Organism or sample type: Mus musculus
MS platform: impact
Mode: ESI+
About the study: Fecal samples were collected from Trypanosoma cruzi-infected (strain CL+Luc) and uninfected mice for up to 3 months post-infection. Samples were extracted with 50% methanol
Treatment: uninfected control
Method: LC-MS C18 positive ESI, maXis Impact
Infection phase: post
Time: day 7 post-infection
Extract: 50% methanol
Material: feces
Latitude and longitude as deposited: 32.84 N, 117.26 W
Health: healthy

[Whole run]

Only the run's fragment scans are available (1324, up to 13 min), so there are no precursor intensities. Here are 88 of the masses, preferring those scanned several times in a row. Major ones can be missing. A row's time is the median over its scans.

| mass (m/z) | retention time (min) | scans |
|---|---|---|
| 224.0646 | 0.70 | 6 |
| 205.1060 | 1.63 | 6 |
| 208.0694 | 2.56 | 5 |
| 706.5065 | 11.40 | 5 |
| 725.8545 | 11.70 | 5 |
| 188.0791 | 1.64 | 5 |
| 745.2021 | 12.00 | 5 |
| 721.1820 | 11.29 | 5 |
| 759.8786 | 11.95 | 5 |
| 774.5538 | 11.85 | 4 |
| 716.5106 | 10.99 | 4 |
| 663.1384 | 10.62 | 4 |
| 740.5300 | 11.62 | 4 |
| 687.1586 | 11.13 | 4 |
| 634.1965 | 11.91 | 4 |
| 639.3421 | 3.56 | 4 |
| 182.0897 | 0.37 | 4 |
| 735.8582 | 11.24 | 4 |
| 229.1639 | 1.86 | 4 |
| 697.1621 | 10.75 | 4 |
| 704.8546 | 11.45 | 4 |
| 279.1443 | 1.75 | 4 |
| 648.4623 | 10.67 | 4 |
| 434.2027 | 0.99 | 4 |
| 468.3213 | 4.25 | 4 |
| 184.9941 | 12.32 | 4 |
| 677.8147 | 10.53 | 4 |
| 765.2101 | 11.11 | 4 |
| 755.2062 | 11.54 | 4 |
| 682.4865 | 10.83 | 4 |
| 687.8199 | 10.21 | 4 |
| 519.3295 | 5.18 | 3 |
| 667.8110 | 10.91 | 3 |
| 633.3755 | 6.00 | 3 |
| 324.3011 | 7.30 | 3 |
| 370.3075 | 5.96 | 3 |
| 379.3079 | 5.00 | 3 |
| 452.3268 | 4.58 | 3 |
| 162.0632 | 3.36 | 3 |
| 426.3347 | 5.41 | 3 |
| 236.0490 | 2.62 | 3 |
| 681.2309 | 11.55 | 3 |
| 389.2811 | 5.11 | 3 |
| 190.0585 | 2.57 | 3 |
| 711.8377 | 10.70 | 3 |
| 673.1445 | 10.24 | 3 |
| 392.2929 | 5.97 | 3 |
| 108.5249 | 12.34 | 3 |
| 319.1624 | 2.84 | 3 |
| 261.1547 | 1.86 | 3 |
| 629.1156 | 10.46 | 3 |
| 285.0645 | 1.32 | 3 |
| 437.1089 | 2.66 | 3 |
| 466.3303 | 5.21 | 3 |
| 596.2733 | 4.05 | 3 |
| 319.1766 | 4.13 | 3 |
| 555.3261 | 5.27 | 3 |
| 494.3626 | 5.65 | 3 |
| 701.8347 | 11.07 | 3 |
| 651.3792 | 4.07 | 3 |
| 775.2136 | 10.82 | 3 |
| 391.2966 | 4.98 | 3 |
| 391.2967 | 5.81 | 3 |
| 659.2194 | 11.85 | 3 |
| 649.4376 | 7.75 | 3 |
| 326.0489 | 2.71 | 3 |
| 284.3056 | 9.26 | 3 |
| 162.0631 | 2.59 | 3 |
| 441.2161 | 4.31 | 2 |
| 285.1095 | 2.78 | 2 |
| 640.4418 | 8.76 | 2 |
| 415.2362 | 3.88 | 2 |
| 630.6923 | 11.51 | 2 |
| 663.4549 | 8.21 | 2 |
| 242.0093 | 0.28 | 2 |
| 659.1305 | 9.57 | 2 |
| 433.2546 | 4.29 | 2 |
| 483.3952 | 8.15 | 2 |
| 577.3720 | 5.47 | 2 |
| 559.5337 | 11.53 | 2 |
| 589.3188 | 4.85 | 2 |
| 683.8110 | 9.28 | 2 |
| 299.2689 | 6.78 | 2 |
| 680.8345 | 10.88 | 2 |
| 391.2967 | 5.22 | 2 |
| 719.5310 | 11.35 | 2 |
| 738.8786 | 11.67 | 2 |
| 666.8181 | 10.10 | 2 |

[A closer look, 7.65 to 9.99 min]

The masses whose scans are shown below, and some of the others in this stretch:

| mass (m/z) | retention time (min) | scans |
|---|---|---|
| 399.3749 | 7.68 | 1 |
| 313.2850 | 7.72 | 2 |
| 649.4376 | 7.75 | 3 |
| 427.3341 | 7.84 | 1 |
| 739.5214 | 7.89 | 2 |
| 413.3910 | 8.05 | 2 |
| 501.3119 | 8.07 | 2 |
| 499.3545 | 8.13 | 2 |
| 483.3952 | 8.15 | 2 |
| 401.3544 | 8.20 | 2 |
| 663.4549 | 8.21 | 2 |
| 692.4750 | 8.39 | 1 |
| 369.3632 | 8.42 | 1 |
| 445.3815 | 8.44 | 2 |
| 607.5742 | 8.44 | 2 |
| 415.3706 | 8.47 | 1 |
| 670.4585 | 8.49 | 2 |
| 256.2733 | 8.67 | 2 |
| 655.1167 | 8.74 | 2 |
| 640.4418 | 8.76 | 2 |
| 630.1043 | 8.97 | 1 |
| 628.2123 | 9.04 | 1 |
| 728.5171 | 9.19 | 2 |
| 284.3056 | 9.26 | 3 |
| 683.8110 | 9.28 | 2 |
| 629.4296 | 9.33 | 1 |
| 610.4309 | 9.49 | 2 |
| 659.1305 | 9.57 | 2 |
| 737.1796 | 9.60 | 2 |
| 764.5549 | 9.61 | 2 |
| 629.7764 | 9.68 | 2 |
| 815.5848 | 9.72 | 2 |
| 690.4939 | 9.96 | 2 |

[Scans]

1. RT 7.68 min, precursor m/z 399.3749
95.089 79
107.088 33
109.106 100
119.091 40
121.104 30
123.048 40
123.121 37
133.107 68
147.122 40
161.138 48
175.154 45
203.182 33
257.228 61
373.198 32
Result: Ion formula probably C27H47N2+. A better scan would help confirm this.

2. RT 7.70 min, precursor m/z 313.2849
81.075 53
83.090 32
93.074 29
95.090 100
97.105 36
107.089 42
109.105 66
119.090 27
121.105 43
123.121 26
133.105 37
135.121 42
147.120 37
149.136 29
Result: Ion formula probably C18H37N2O2+. A better scan would help confirm this. Some main peaks are unassigned, so the spectrum may be mixed.

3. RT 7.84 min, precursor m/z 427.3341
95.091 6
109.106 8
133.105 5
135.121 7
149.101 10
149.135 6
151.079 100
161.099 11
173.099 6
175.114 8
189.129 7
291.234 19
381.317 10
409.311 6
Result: Ion formula probably C27H43N2O2+. Some main peaks are unassigned, so the spectrum may be mixed.

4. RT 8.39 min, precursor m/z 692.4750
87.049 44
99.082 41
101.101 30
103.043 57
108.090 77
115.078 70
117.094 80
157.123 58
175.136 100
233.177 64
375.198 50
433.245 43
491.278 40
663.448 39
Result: Unknown.

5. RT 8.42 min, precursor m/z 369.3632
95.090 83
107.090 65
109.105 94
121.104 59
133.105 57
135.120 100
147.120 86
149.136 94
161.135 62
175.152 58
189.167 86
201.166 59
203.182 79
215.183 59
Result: Unknown.

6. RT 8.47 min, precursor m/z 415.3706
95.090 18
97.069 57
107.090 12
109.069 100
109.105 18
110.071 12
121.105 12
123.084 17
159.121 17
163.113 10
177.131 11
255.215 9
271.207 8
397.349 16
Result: No confident match or formula.

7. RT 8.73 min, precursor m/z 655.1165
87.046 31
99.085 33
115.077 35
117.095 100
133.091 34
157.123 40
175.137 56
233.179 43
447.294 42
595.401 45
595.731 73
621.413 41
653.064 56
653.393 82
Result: No annotation.

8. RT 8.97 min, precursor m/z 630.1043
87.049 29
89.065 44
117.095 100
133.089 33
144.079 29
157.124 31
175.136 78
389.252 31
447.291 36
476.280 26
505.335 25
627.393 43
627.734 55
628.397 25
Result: Likely siloxane background ion. A better scan would help confirm this.

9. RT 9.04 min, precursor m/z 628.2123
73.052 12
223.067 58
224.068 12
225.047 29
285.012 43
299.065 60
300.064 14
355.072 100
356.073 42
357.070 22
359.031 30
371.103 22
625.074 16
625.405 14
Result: Likely siloxane background ion.

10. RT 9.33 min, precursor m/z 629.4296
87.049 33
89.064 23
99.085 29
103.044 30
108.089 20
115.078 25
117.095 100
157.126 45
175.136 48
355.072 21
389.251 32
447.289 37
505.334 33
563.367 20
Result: Ion formula probably C32H62NaO10+. The call may need more than this one scan.

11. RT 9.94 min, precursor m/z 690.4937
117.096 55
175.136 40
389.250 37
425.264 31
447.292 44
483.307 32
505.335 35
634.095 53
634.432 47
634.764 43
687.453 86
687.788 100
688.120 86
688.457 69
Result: Losses from the precursor: C4H8 to 634.432.

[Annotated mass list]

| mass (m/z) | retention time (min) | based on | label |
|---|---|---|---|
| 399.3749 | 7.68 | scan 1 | tentatively C27H47N2+ |
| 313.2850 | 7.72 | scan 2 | tentatively C18H37N2O2+ (the spectrum may be mixed) |
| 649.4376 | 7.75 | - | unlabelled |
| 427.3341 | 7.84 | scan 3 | tentatively C27H43N2O2+ (the spectrum may be mixed) |
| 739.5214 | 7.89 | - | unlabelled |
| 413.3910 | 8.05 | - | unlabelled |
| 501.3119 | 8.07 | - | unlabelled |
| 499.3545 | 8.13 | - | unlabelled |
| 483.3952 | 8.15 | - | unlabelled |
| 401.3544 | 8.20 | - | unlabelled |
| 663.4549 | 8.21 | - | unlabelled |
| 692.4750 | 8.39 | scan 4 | unlabelled |
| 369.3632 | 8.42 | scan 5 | unlabelled |
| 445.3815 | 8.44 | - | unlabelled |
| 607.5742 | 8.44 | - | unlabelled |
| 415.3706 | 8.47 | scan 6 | unlabelled |
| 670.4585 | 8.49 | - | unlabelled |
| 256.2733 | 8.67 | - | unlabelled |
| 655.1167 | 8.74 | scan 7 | unlabelled |
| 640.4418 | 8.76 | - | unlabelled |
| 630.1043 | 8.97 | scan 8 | probably a siloxane background ion |
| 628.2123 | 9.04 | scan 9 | probably a siloxane background ion |
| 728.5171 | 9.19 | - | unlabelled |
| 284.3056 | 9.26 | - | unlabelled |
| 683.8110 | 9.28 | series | likely an ethoxylated polymer, one of a series 44.026 Da apart in neutral mass |
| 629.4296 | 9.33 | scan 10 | tentatively C32H62NaO10+ |
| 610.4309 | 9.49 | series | likely an ethoxylated polymer, one of a series 44.026 Da apart in neutral mass |
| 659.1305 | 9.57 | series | likely an ethoxylated polymer, one of a series 44.026 Da apart in neutral mass |
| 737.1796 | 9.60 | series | likely an ethoxylated polymer, one of a series 44.026 Da apart in neutral mass |
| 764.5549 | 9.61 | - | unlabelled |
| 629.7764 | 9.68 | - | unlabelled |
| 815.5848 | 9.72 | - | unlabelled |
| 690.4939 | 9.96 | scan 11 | unlabelled |